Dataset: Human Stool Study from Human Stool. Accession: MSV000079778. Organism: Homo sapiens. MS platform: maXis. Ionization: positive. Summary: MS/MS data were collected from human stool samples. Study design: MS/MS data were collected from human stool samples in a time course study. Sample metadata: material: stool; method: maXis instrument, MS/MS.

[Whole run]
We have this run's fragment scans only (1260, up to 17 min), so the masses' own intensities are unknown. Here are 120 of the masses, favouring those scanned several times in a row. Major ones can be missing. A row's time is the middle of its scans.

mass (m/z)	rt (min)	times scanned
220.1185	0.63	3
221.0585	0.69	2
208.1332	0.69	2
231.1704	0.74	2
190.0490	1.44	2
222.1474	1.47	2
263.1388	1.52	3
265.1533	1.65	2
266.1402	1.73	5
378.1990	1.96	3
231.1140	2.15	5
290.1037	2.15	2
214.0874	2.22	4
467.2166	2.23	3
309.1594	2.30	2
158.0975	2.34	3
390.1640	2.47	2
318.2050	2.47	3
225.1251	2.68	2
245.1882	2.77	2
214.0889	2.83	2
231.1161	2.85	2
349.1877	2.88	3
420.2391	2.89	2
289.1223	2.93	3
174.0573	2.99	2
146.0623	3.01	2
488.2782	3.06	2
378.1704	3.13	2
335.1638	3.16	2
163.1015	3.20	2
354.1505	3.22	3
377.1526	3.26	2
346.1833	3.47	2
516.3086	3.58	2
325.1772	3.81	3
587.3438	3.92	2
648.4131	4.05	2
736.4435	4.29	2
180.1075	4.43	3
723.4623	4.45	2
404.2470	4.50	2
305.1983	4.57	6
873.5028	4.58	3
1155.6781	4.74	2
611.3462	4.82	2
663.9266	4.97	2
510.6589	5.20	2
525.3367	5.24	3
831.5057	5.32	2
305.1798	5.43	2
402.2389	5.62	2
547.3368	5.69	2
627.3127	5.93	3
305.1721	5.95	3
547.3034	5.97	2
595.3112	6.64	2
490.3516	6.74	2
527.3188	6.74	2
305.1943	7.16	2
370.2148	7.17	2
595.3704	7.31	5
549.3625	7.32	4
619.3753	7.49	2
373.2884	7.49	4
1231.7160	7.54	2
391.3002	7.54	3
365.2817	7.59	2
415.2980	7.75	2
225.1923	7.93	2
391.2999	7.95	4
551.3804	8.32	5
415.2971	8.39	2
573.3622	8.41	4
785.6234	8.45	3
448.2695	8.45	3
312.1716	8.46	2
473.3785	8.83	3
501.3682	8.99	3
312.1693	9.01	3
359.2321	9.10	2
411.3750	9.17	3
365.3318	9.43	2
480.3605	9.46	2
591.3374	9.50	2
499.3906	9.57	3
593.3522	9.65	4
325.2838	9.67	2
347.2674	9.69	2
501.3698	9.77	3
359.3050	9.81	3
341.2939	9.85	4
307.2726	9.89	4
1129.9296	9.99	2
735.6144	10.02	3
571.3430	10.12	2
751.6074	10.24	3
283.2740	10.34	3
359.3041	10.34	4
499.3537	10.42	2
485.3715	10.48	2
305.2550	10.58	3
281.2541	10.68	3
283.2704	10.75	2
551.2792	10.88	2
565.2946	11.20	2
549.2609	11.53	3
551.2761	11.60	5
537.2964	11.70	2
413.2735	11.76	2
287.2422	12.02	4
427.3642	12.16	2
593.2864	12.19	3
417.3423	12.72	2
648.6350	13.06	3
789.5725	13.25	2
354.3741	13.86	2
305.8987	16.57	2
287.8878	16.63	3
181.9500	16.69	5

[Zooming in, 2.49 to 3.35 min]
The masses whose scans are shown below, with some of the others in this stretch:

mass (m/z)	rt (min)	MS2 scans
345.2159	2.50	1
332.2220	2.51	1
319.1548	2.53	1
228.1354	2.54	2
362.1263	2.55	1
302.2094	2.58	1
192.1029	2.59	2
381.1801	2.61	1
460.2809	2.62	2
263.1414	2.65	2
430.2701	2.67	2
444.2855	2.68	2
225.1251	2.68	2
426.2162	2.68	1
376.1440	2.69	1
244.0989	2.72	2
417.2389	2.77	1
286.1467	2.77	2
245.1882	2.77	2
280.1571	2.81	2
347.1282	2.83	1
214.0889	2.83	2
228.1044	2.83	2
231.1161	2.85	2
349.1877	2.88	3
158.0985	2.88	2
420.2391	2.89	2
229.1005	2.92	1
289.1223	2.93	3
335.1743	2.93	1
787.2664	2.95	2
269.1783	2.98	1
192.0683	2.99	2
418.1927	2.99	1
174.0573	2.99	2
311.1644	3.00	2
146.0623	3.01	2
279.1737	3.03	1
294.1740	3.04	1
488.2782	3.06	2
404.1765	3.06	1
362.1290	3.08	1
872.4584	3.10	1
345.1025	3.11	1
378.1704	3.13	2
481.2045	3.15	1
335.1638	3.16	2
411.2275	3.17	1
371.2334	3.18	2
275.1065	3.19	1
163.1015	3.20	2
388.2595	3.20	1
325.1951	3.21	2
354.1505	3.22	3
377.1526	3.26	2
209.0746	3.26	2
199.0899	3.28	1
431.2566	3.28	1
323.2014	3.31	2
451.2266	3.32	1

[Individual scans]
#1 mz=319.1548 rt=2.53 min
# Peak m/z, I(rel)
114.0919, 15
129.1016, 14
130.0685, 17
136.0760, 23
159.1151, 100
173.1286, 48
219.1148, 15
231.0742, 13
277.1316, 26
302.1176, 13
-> Best ion formula, uncertain: C14H19N6O3+. This scan alone may not settle the call.

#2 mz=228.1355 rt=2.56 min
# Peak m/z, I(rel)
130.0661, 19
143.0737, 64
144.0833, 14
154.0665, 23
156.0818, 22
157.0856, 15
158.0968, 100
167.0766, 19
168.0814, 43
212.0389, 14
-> Formula candidates: C15H18NO+, score 0.46.

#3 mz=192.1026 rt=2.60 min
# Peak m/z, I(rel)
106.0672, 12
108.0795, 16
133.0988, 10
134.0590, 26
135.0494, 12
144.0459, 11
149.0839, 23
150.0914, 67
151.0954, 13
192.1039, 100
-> Best ion formula, uncertain: C11H14NO2+.

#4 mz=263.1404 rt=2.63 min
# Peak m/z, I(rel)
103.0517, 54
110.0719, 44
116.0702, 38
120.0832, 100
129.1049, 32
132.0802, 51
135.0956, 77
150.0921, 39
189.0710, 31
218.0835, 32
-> Mass differences fit C2H7N to 218.0835. Low-mass fragments fit 116.0702 C5H10NO2+.

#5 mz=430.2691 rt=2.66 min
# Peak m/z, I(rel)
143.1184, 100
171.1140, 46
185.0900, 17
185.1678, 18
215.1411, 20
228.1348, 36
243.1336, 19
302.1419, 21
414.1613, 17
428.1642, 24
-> Formula candidates: C24H36N3O4+, score 0.10.

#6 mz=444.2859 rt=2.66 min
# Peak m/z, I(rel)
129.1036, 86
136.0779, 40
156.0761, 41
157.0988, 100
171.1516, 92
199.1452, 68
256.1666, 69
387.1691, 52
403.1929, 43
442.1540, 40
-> Ion C20H38N5O6+, likely [M+H]+ of C20H37N5O6; structure open. This scan alone may not settle the call.
Chance of each structure for C20H37N5O6 [M+H]+: 0.14 CC(NC(=O)C(NC(=O)C(N)C(C)C)C(C)C)C(=O)NCC(=O)NC(C(=O)O)C(C)C (in silico) | 0.86 not listed

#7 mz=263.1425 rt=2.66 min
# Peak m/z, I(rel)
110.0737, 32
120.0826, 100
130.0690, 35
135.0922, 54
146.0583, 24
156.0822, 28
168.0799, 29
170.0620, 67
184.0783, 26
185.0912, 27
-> Formula candidates: C11H23N2O3S+, score 0.14.

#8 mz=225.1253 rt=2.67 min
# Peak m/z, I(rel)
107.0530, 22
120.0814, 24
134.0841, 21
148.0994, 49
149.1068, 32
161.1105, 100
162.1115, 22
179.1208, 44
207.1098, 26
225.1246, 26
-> Assigned ions: 149.1068 C9H13N2+, 120.0814 C8H10N+. Best ion formula, uncertain: C11H17N2O3+.

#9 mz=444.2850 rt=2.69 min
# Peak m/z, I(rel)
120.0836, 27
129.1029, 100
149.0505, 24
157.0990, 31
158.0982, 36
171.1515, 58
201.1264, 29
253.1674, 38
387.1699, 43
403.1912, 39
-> Ion C20H38N5O6+, likely [M+H]+ of C20H37N5O6; structure open. This scan alone may not settle the call.
Chance of each structure for C20H37N5O6 [M+H]+: 0.14 CC(NC(=O)C(NC(=O)C(N)C(C)C)C(C)C)C(=O)NCC(=O)NC(C(=O)O)C(C)C (in silico) | 0.86 not listed

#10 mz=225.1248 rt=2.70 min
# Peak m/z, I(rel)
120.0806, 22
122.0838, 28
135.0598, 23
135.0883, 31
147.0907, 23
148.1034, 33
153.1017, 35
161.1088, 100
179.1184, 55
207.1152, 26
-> Best ion formula, uncertain: C11H17N2O3+.

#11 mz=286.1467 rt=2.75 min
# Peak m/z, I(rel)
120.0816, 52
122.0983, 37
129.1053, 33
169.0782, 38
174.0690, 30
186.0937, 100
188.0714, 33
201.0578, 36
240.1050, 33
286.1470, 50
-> Best ion formula, uncertain: C17H20NO3+. This scan alone may not settle the call. Some main peaks are unassigned, so the spectrum may be mixed.

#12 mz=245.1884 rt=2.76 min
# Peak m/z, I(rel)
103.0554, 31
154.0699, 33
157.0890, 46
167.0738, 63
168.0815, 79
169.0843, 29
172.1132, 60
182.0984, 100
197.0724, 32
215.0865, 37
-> Best ion formula, uncertain: C12H25N2O3+. This scan alone may not settle the call. Some main peaks are unassigned, so the spectrum may be mixed.

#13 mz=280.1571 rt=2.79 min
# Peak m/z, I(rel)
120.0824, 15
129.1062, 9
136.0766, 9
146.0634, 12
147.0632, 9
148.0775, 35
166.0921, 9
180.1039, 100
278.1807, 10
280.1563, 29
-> Ion formula C15H22NO4+; adduct and structure open. This scan alone may not settle the call.

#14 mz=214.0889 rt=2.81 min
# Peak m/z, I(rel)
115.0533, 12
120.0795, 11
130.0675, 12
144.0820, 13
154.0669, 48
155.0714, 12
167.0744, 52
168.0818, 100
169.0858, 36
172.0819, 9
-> Ion C13H12NO2+, likely [M+H]+ of C13H11NO2; structure open. This scan alone may not settle the call.

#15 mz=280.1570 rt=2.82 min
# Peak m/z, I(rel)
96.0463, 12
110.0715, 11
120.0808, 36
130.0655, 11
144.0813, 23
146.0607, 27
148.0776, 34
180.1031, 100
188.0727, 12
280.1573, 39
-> Best ion formula, uncertain: C15H22NO4+. This scan alone may not settle the call.

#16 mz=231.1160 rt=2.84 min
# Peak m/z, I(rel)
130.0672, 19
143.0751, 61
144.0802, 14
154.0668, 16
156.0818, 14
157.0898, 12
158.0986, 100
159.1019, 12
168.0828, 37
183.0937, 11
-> Elutes with scan 14, and the two masses fit one molecule, C13H11NO2, as [M+H]+ there and [M+NH4]+ here. The ion is then C13H15N2O2+.

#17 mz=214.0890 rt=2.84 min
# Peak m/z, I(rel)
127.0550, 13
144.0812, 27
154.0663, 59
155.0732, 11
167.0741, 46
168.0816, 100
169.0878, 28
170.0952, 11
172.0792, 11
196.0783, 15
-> Mass differences fit H2O to 196.0783, C2H2O to 172.0792.

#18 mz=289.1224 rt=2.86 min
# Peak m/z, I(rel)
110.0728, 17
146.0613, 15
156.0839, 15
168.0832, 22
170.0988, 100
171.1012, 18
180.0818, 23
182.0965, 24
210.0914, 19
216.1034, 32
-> Formula candidates: C12H21N2O4S+, score 0.31.

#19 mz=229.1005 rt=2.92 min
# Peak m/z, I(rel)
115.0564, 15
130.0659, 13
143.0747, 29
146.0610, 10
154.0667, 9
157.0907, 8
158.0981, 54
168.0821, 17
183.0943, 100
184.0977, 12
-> Formula candidates: C10H17N2O2S+, score 0.65. Top candidate: [M+H]+ of C10H16N2O2S. Mass differences fit CH2O2 to 183.0943.

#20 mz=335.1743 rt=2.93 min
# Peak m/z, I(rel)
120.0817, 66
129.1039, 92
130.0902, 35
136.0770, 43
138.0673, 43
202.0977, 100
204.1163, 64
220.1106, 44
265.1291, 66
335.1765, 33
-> Low-mass fragments fit 129.1039 C6H13N2O+.

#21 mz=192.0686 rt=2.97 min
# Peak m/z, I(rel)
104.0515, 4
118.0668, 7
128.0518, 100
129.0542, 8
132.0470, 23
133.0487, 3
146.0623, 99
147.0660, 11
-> [M+H]+ of C7H13NO3S; best candidate, uncertain: N-acetyl-dl-methionine, CSCCC(NC(C)=O)C(=O)O. Likely class: Carboxylic acids and derivatives.
Chance of each structure for C7H13NO3S [M+H]+: 0.52 N-acetyl-dl-methionine, CSCCC(NC(C)=O)C(=O)O | 0.05 CC(=O)CNC(CCS)C(=O)O | 0.43 not listed

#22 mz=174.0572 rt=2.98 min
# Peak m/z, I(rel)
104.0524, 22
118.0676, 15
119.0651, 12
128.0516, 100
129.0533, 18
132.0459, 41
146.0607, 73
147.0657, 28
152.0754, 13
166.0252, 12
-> Appears at about the same time as scan 21, and together they fit one molecule, C7H13NO3S, as [M+H]+ there and [M+H-H2O]+ here. That would make the ion C7H12NO2S+.

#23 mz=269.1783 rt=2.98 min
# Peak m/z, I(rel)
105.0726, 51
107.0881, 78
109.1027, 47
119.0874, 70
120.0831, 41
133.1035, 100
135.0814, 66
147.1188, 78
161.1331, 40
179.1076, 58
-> Low-mass fragments fit 109.1027 C8H13+.

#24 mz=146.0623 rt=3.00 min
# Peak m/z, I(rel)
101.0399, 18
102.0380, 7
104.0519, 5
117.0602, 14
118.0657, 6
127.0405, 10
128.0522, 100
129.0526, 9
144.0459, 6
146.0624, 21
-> Best ion formula, uncertain: C6H12NOS+. This spectrum alone may not be enough to confirm it.

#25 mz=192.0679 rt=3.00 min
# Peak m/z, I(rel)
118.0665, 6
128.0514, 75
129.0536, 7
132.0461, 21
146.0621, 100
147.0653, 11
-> [M+H]+ of C7H13NO3S; best candidate, uncertain: N-acetyl-dl-methionine, CSCCC(NC(C)=O)C(=O)O. Likely class: Carboxylic acids and derivatives.
Chance of each structure for C7H13NO3S [M+H]+: 0.52 N-acetyl-dl-methionine, CSCCC(NC(C)=O)C(=O)O | 0.05 CC(=O)CNC(CCS)C(=O)O | 0.43 not listed

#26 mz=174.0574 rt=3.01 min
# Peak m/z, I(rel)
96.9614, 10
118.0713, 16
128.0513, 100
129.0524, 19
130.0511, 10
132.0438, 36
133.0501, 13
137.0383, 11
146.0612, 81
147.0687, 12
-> Elutes with scan 21, and together they fit one molecule, C7H13NO3S, as [M+H]+ there and [M+H-H2O]+ here. The ion is then C7H12NO2S+.

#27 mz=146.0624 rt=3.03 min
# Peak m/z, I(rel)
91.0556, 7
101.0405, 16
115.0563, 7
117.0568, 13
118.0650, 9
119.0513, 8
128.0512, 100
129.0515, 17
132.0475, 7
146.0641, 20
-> Best ion formula, uncertain: C6H12NOS+. This spectrum alone may not be enough to confirm it.

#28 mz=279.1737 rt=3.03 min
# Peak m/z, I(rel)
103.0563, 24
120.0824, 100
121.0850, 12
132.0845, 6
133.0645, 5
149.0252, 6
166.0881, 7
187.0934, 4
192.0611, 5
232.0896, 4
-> Ion C15H23N2O3+, likely [M+H]+ of C15H22N2O3; structure open. Likely class: Carboxylic acids and derivatives. This scan alone may not settle the call.

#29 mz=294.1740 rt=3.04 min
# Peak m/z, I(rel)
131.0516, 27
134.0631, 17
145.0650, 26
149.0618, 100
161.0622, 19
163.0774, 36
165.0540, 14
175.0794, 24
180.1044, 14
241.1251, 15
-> Formula candidates: C13H28NO4S+, score 0.27.

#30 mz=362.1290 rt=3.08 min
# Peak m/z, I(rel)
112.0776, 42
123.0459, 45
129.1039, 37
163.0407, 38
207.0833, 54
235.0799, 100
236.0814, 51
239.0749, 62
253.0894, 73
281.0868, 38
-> Formula candidates: C16H20N5O3S+, score 0.11. Low-mass fragments fit 129.1039 C6H13N2O+, 112.0776 C6H10NO+.

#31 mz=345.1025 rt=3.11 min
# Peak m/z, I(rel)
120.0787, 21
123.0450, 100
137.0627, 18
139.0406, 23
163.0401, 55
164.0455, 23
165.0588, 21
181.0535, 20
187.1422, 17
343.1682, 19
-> Unassigned.

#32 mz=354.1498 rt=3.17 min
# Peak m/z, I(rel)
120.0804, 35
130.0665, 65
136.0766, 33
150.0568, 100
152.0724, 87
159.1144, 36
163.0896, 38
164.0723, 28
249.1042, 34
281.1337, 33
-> Ion C19H20N3O4+, likely [M+H]+ of C19H19N3O4; structure open.
Chance of each structure for C19H19N3O4 [M+H]+: 0.46 Cc1ncc(CO)c(C2NC(C(=O)O)Cc3c2[nH]c2ccccc32)c1O | 0.09 Cc1ncc(CO)c(C=NC(Cc2c[nH]c3ccccc23)C(=O)O)c1O | 0.03 O=C(O)C1=CC(=CC=NC(Cc2c[nH]c3ccccc23)C(=O)O)CCN1 | 0.42 not listed

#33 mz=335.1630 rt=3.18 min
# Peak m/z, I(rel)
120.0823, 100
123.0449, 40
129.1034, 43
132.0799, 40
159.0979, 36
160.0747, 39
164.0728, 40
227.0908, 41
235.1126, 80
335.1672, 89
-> Formula candidates: C14H27N2O5S+, score 0.12.

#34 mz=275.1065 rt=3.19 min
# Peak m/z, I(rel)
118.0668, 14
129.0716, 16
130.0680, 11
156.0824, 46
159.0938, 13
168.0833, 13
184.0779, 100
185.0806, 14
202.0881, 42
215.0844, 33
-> Formula candidates: C11H19N2O4S+, score 0.68. Top candidate: [M+H]+ of C11H18N2O4S. Mass differences fit C2H4O2 to 215.0844.

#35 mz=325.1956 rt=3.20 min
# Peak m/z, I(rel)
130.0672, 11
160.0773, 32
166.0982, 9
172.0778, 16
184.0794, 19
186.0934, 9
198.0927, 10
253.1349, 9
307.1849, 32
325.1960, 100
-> Formula candidates: C17H29N2O2S+, score 0.09. Mass differences fit H2O to 307.1849.

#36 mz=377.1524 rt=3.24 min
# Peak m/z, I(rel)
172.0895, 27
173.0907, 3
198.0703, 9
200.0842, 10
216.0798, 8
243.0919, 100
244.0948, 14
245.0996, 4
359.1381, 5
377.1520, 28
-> Formula candidates: C19H25N2O4S+, score 0.60. Top candidate: [M+H]+ of C19H24N2O4S.

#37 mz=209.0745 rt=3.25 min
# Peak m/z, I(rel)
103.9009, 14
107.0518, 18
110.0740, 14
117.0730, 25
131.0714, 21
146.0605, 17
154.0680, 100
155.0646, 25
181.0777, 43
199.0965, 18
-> Formula candidates: C10H13N2OS+, score 0.33.

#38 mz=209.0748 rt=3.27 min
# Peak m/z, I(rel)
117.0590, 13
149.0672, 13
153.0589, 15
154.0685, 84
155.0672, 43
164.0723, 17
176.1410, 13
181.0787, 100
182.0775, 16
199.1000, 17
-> Mass differences fit CO to 181.0787.

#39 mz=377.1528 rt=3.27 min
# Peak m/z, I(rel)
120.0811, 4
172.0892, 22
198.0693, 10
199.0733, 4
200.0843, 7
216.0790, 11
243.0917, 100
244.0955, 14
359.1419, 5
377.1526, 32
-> Formula candidates: C19H25N2O4S+, score 0.59. Top candidate: [M+H]+ of C19H24N2O4S.

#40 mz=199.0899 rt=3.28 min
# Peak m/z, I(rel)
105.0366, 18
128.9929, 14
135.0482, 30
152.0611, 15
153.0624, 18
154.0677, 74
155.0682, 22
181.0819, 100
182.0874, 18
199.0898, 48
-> Mass differences fit CH3NO to 154.0677.

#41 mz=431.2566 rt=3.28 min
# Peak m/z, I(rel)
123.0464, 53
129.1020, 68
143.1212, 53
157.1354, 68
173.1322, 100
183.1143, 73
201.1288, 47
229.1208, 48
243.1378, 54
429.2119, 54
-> Low-mass fragments fit 157.1354 C8H17N2O+.

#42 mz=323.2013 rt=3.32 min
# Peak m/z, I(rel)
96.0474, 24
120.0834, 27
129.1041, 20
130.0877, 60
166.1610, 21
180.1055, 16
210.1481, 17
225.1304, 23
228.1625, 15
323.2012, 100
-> Low-mass fragments fit 166.1610 C11H20N+, 129.1041 C6H13N2O+.

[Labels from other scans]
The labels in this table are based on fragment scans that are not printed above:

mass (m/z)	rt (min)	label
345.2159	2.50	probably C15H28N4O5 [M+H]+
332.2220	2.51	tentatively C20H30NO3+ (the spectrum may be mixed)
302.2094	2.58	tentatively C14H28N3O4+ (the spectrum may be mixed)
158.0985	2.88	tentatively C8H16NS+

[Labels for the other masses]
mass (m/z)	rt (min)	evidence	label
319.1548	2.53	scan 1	tentatively C14H19N6O3+
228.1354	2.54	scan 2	unassigned
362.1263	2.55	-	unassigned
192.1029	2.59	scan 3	tentatively C11H14NO2+
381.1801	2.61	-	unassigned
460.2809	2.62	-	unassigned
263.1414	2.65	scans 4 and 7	unassigned
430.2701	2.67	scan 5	unassigned
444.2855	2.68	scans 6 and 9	probably C20H37N5O6 [M+H]+
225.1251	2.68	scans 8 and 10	tentatively C11H17N2O3+
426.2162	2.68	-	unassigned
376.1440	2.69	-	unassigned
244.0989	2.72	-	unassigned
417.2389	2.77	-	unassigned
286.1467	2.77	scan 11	tentatively C17H20NO3+ (the spectrum may be mixed)
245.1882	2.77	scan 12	tentatively C12H25N2O3+ (the spectrum may be mixed)
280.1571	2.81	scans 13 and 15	probably C15H22NO4+
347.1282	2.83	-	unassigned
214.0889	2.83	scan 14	probably C13H11NO2 [M+H]+
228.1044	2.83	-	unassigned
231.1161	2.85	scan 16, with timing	probably [M+NH4]+ of the molecule that gives 214.0889 (C13H11NO2)
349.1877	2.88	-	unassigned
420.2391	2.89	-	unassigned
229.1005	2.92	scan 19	unassigned
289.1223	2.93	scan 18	unassigned
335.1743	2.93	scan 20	unassigned
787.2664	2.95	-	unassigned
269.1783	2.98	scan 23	unassigned
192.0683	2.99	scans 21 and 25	tentatively N-acetyl-dl-methionine, C7H13NO3S [M+H]+
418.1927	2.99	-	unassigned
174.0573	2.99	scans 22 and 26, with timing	probably [M+H-H2O]+ of the molecule that gives 192.0683 (tentatively N-acetyl-dl-methionine)
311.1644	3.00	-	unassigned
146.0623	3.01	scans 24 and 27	tentatively C6H12NOS+
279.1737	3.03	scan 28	probably C15H22N2O3 [M+H]+
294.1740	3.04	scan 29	unassigned
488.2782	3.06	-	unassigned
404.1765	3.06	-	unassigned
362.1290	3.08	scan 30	unassigned
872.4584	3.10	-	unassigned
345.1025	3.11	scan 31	unassigned
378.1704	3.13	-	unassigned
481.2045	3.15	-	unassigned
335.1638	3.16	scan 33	unassigned
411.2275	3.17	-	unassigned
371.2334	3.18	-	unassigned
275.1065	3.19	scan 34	unassigned
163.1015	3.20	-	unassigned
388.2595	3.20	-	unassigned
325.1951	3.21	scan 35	unassigned
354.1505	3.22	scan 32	probably C19H19N3O4 [M+H]+
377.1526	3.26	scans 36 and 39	unassigned
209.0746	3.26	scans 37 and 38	unassigned
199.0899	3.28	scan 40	unassigned
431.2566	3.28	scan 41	unassigned
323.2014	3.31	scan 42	unassigned
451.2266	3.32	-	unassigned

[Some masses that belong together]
- At 2.83 min, 2 masses probably come from one molecule, C13H11NO2: 214.0889 [M+H]+ and 231.1161 [M+NH4]+.
- At 2.99 min, 2 masses probably come from one molecule, tentatively N-acetyl-dl-methionine (C7H13NO3S): 192.0683 [M+H]+ and 174.0573 [M+H-H2O]+.